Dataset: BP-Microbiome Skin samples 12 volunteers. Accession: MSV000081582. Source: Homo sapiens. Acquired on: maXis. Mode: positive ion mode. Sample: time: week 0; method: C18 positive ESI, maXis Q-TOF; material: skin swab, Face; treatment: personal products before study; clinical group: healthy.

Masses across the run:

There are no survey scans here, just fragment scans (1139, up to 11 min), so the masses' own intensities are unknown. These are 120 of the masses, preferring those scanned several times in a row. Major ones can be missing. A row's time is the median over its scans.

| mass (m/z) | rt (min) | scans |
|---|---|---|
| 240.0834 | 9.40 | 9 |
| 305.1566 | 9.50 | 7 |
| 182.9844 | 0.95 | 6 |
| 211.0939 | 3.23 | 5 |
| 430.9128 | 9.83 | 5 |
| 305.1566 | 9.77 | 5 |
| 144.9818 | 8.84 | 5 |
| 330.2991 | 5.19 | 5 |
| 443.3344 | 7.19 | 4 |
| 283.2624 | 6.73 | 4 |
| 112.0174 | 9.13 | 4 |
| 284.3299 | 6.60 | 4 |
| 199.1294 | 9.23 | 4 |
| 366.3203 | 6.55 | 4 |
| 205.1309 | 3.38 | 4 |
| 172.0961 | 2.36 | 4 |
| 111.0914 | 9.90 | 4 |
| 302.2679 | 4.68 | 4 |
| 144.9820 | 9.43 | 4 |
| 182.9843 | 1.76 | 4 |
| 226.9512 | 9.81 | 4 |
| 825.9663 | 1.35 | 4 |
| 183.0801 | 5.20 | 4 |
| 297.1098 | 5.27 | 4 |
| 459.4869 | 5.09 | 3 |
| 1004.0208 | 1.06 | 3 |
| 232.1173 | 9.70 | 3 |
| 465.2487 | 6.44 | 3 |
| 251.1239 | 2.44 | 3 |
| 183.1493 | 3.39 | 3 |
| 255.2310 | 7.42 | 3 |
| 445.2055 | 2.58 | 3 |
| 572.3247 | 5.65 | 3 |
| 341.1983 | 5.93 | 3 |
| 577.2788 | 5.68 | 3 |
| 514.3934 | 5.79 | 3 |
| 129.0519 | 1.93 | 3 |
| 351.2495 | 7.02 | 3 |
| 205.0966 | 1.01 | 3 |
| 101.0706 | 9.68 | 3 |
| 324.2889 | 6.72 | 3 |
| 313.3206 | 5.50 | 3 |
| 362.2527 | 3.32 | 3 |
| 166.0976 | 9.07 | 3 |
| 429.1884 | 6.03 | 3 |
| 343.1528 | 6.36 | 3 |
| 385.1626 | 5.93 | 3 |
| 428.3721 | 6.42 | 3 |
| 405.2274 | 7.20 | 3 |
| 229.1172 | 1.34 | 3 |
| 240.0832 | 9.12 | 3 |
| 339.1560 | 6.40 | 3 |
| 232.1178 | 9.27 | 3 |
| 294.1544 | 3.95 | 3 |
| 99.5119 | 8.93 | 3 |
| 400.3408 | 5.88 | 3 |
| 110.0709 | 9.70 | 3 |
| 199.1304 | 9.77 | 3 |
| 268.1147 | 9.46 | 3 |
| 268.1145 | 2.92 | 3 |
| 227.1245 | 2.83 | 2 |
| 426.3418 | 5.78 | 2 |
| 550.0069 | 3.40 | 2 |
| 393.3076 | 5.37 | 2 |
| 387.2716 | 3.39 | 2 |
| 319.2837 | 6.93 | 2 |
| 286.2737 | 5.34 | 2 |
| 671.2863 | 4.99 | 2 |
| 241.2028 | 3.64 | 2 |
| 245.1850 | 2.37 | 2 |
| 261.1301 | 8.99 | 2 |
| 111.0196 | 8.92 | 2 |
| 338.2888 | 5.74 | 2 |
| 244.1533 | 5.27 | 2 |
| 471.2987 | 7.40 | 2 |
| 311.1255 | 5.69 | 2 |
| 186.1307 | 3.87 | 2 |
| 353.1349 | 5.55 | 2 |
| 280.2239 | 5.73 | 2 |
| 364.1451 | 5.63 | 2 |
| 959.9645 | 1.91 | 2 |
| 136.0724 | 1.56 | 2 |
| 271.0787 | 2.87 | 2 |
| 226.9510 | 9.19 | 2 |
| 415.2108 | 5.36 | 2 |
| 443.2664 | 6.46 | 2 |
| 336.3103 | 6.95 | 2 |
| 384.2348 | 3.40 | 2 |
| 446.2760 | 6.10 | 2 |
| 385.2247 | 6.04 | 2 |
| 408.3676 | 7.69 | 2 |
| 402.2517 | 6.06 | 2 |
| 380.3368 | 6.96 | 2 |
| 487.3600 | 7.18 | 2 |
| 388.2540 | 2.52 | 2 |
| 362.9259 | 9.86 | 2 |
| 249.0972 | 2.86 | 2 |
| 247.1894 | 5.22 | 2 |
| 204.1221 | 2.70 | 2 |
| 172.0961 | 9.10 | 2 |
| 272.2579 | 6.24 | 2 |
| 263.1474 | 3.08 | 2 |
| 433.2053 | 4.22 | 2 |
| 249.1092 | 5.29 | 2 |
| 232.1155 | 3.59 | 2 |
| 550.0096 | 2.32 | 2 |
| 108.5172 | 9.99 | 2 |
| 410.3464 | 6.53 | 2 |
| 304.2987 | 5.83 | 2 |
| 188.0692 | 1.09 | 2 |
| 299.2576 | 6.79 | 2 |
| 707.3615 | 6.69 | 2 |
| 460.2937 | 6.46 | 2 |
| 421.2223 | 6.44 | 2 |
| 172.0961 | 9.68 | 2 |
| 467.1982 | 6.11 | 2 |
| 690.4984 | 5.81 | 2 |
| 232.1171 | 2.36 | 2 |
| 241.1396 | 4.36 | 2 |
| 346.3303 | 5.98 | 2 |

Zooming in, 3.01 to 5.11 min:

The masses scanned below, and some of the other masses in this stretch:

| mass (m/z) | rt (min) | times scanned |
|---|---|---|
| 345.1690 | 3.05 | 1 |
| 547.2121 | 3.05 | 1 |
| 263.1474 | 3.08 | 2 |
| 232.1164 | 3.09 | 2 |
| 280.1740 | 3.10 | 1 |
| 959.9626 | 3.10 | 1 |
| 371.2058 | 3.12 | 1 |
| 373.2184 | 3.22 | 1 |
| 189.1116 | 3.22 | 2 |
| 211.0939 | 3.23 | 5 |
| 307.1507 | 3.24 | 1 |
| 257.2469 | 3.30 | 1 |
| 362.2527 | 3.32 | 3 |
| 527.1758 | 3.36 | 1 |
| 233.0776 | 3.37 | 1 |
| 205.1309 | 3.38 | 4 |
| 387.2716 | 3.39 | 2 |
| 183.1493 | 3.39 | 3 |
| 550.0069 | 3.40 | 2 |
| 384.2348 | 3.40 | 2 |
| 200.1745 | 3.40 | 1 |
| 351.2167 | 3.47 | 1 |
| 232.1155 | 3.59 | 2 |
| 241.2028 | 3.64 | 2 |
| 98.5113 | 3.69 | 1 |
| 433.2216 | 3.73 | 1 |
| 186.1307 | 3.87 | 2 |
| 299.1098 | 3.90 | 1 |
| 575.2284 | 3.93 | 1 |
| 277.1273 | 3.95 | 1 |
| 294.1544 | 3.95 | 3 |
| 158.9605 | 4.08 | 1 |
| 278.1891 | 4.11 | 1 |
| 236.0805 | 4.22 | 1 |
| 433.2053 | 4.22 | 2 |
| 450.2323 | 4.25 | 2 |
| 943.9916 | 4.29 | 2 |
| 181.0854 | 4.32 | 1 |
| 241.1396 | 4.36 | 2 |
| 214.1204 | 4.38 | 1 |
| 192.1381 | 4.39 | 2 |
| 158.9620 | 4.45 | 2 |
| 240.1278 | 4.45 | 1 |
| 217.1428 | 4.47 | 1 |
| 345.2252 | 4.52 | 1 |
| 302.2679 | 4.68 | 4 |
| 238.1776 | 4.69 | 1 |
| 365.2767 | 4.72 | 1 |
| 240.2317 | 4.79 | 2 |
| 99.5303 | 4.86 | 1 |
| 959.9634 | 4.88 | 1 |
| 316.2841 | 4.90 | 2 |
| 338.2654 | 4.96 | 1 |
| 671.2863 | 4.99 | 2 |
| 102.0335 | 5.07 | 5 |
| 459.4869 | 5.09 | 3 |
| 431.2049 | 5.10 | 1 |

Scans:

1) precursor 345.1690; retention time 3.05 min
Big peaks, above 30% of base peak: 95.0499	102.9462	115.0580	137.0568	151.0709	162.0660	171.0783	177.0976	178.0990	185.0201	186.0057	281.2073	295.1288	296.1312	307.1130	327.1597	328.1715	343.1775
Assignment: Ion formula C20H25O5+; adduct and structure open. A better scan would help confirm this. Some main peaks are unassigned, so the spectrum may be mixed.

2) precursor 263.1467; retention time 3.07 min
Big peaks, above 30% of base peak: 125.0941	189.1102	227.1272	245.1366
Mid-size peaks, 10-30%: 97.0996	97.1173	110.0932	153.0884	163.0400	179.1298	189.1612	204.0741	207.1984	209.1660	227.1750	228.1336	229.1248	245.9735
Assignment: Ion formula C12H23O6+; adduct and structure open. A better scan would help confirm this. Some main peaks are unassigned, so the spectrum may be mixed.

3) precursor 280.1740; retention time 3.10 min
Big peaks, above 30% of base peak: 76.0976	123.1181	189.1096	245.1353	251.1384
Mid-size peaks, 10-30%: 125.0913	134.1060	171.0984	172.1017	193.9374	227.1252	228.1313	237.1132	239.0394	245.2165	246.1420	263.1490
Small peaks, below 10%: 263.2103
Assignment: Ion formula probably C12H26NO6+. A better scan would help confirm this. Some main peaks are unassigned, so the spectrum may be mixed.

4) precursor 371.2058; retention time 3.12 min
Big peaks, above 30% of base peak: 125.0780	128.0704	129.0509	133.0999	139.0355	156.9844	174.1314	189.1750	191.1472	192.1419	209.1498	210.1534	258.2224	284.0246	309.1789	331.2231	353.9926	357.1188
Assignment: Ion formula probably C19H31O7+. A better scan would help confirm this. Some main peaks are unassigned, so the spectrum may be mixed.

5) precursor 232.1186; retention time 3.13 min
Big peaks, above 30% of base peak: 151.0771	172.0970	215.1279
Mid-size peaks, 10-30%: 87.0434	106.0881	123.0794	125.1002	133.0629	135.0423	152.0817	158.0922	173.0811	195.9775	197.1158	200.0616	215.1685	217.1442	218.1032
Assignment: Ion formula probably C10H18NO5+. The call may need more than this one scan. Some main peaks are unassigned, so the spectrum may be mixed.

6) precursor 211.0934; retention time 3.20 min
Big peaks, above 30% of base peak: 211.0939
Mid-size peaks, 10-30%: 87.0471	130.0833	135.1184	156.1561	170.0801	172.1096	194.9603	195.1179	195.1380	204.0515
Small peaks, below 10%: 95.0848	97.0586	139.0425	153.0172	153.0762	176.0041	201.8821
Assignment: Ion formula C9H16NaO4+; adduct and structure open. This ion alone may not settle the call.

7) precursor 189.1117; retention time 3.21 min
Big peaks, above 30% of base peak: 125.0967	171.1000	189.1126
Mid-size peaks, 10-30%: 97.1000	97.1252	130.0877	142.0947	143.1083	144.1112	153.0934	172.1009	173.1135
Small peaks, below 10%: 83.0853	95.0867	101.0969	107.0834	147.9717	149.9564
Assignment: Tentatively Azelaic acid, O=C(O)CCCCCCCC(=O)O (C9H16O4, [M+H]+).
Chance of each structure for C9H16O4 [M+H]+:
- Azelaic acid, O=C(O)CCCCCCCC(=O)O (64%)
- not listed (36%)
Fragment ions:
- 83.0853 C6H11+
- 95.0867 C7H11+
- 97.1000 C7H13+
- 101.0969 C6H13O+
- 125.0967 C8H13O+
- 171.1000 C9H15O3+
- 189.1126 C9H17O4+ (precursor)

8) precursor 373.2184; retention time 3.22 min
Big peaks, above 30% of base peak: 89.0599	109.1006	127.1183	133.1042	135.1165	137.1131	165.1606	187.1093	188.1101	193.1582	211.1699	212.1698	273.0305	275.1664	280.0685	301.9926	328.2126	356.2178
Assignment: Ion formula C19H33O7+; adduct and structure open. A better scan would help confirm this. Some main peaks are unassigned, so the spectrum may be mixed.

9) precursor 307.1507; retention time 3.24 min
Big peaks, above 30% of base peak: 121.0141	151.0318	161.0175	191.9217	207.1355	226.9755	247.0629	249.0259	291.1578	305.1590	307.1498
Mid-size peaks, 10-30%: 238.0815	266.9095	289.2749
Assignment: Ion formula probably C15H24NaO5+. This ion alone may not settle the call. Some main peaks are unassigned, so the spectrum may be mixed.

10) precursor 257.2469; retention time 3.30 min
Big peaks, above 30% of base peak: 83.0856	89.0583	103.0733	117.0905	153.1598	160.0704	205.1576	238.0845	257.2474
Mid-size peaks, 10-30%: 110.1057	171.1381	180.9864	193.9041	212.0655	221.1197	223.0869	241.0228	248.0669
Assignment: Ion formula probably C16H33O2+. Some main peaks are unassigned, so the spectrum may be mixed.

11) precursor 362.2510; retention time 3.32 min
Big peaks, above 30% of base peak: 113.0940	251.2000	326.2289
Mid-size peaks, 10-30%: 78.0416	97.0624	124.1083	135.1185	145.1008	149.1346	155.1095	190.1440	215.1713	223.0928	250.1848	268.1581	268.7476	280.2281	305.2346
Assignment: Ion formula probably C18H36NO6+. A better scan would help confirm this. Some main peaks are unassigned, so the spectrum may be mixed.

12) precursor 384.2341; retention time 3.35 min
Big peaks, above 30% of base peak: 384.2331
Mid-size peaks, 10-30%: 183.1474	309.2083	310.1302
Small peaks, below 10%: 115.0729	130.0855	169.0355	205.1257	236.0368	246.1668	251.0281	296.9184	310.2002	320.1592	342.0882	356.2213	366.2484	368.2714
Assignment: Ion formula C18H35NNaO6+; adduct and structure open. This ion alone may not settle the call.

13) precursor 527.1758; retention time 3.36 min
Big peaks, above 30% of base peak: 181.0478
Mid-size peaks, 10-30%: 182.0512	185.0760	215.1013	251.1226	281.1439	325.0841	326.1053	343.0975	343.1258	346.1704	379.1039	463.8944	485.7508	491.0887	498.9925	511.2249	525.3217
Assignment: Ion formula C24H31O13+; adduct and structure open. A better scan would help confirm this. Some main peaks are unassigned, so the spectrum may be mixed.

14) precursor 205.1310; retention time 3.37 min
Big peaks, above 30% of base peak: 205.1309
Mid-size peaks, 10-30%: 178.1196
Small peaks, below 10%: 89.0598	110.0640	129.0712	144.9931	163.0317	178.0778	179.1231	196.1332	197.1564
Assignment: Ion formula C10H18N2NaO+; adduct and structure open. This ion alone may not settle the call.

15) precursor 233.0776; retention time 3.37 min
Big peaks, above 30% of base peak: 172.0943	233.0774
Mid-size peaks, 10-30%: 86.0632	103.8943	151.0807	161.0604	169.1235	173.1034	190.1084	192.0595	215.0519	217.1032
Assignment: Ion formula probably C11H14NaO4+. This ion alone may not settle the call.

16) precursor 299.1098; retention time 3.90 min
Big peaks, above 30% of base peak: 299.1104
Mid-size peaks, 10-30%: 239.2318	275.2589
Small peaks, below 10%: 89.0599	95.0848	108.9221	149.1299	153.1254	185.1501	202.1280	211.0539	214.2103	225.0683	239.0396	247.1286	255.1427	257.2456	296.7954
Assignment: Ion formula probably C12H20NaO7+. This ion alone may not settle the call.

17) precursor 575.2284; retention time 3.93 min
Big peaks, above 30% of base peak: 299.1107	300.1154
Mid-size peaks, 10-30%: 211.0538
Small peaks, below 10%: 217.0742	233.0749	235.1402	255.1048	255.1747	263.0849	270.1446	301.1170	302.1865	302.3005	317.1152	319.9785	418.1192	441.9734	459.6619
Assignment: Likely Triethyl citrate, CCOC(=O)CC(O)(CC(=O)OCC)C(=O)OCC or a close isomer (C12H20O7, [2M+Na]+). This ion alone may not settle the call.
Fragment ions:
- 255.1048 C9H19O8+
- 255.1747 C18H23O+

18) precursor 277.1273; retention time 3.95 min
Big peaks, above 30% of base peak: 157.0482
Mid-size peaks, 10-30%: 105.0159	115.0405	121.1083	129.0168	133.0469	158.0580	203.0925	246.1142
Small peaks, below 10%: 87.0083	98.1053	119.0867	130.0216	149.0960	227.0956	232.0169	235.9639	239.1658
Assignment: Appears at about the same time as scan 17, and the two masses fit one molecule, C12H20O7, as [2M+Na]+ there and [M+H]+ here. Tentatively Triethyl citrate, CCOC(=O)CC(O)(CC(=O)OCC)C(=O)OCC (C12H20O7, [M+H]+). Likely class: Carboxylic acids and derivatives.
Chance of each structure for C12H20O7 [M+H]+:
- Triethyl citrate, CCOC(=O)CC(O)(CC(=O)OCC)C(=O)OCC (54%)
- not listed (46%)
Fragment ions:
- 87.0083 C3H3O3+
- 119.0867 C9H11+
- 129.0168 C5H5O4+
- 149.0960 C10H13O+
- 157.0482 C7H9O4+
- 203.0925 C9H15O5+

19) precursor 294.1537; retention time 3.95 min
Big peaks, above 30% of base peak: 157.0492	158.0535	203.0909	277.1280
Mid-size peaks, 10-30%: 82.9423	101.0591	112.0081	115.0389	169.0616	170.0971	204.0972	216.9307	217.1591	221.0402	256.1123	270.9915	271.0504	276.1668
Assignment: Comes out with scan 17, and together they fit one molecule, C12H20O7, as [2M+Na]+ there and [M+NH4]+ here. So this ion is probably C12H24NO7+.
Fragment ions:
- 101.0591 C5H9O2+
- 115.0389 C5H7O3+
- 157.0492 C7H9O4+
- 203.0909 C9H15O5+
- 277.1280 C12H21O7+

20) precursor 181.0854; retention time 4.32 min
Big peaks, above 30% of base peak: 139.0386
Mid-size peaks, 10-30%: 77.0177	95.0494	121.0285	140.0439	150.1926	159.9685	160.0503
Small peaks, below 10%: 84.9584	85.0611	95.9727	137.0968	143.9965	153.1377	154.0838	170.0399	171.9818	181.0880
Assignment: C10H13O3+; most likely C10H12O3 as [M+H]+. No structure assigned.
Chance of each structure for C10H12O3 [M+H]+:
- Propylparaben, CCCOC(=O)c1ccc(O)cc1 (32%)
- Isopropylparaben, CC(C)OC(=O)c1ccc(O)cc1 (10%)
- not listed (58%)
Fragment ions:
- 95.0494 C6H7O+
- 121.0285 C7H5O2+
- 137.0968 C9H13O+
- 139.0386 C7H7O3+

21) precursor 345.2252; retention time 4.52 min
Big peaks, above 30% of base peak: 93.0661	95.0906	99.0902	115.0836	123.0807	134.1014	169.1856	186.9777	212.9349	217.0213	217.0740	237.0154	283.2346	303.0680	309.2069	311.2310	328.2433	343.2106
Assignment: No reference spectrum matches. No confident formula. By mass alone: 99.0902 C5H11N2+.

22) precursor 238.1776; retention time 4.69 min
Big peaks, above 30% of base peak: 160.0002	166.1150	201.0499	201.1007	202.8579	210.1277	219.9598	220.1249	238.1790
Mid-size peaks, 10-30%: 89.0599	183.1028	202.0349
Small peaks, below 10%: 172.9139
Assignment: Ion formula probably C12H25NNaO2+. This ion alone may not settle the call. Some main peaks are unassigned, so the spectrum may be mixed.

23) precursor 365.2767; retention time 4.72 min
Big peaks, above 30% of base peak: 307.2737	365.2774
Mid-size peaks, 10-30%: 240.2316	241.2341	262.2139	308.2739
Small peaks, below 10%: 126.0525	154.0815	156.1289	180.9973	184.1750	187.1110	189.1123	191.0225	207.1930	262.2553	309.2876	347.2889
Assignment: [M+Na]+ of C19H38N2O3: Lauramidopropyl betaine, CCCCCCCCCCCC(=O)NCCC[N+](C)(C)CC(=O)[O-], or an isomer much like it.
Fragment ions:
- 126.0525 C4H9NNaO2+
- 187.1110 C13H15O+
- 240.2316 C15H30NO+
- 365.2774 C19H38N2NaO3+ (precursor)

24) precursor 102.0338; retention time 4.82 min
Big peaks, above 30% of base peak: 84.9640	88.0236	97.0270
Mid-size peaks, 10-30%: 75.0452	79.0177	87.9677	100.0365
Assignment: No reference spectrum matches. No confident formula.

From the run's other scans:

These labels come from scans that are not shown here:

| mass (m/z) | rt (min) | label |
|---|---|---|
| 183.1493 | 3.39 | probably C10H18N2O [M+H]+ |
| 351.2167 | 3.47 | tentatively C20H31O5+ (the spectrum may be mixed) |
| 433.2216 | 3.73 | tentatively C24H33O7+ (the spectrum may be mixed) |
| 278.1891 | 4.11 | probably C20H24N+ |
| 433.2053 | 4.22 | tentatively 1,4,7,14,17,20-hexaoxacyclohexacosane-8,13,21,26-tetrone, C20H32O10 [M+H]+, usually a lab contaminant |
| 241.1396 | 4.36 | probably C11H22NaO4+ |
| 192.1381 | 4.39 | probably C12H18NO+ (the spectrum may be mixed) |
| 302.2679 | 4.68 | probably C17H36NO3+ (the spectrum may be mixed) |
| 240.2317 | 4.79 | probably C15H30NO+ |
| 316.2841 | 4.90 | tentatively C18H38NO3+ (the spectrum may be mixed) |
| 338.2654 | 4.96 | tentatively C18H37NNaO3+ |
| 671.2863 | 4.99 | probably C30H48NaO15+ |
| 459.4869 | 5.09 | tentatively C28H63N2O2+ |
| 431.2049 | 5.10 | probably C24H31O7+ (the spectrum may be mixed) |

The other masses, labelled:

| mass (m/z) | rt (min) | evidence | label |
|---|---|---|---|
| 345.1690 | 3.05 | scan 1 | probably C20H25O5+ (the spectrum may be mixed) |
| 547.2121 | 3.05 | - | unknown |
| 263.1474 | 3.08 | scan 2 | probably C12H23O6+ (the spectrum may be mixed) |
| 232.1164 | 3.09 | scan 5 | tentatively C10H18NO5+ (the spectrum may be mixed) |
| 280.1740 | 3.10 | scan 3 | tentatively C12H26NO6+ (the spectrum may be mixed) |
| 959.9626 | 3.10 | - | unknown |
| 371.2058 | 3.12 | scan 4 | tentatively C19H31O7+ (the spectrum may be mixed) |
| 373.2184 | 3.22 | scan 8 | probably C19H33O7+ (the spectrum may be mixed) |
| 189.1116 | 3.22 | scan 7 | tentatively Azelaic acid, C9H16O4 [M+H]+ |
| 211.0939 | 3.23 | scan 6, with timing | probably [M+Na]+ of the molecule that gives 189.1116 (tentatively Azelaic acid) |
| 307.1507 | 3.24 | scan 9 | tentatively C15H24NaO5+ (the spectrum may be mixed) |
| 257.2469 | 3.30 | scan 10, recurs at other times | tentatively C16H33O2+ (the spectrum may be mixed) (perhaps background, or a peak's tail) |
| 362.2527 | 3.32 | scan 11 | tentatively C18H36NO6+ (the spectrum may be mixed) |
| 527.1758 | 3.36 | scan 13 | probably C24H31O13+ (the spectrum may be mixed) |
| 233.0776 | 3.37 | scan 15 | tentatively C11H14NaO4+ |
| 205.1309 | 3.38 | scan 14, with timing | probably [M+Na]+ of the molecule that gives 183.1493 (C10H18N2O) |
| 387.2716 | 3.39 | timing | probably [2M+Na]+ of the molecule that gives 183.1493 (C10H18N2O) |
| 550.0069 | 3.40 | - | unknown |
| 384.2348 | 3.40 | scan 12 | probably C18H35NNaO6+ |
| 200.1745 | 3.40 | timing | probably [M+NH4]+ of the molecule that gives 183.1493 (C10H18N2O) |
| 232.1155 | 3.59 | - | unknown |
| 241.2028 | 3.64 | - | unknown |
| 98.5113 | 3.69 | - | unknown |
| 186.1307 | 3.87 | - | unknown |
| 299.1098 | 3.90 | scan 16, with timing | probably [M+Na]+ of the molecule that gives 575.2284 (likely Triethyl citrate or an isomer), usually a lab contaminant |
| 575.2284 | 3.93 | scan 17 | likely Triethyl citrate or an isomer, C12H20O7 [2M+Na]+, usually a lab contaminant |
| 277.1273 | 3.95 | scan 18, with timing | probably [M+H]+ of the molecule that gives 575.2284 (likely Triethyl citrate or an isomer), usually a lab contaminant |
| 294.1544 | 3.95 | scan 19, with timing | probably [M+NH4]+ of the molecule that gives 575.2284 (likely Triethyl citrate or an isomer), usually a lab contaminant |
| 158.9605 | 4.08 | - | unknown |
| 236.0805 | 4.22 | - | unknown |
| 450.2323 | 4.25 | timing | probably [M+NH4]+ of the molecule that gives 433.2053 (C20H32O10), usually a lab contaminant |
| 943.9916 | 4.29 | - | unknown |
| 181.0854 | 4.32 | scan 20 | probably C10H12O3 [M+H]+ |
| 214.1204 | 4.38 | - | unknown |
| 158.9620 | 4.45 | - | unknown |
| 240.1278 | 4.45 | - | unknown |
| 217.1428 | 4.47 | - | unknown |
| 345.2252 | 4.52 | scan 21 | unknown |
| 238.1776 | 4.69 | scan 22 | tentatively C12H25NNaO2+ (the spectrum may be mixed) |
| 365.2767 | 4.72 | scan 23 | Lauramidopropyl betaine or an isomer, C19H38N2O3 [M+Na]+, usually a lab contaminant |
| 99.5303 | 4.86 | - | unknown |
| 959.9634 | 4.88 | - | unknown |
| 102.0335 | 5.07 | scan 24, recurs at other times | unknown (perhaps background, or a peak's tail) |

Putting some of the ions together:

- At 3.22 min, 2 masses probably come from one molecule, tentatively Azelaic acid (C9H16O4): 189.1116 [M+H]+ and 211.0939 [M+Na]+.
- At 3.39 min, 4 masses probably come from one molecule, C10H18N2O: 183.1493 [M+H]+, 205.1309 [M+Na]+, 200.1745 [M+NH4]+ and 387.2716 [2M+Na]+.
- At 3.93 min, 4 masses probably come from one molecule, likely Triethyl citrate or an isomer (C12H20O7), usually a lab contaminant: 575.2284 [2M+Na]+, 277.1273 [M+H]+, 299.1098 [M+Na]+ and 294.1544 [M+NH4]+.
- At 4.22 min, 2 masses probably come from one molecule, tentatively 1,4,7,14,17,20-hexaoxacyclohexacosane-8,13,21,26-tetrone (C20H32O10), usually a lab contaminant: 433.2053 [M+H]+ and 450.2323 [M+NH4]+.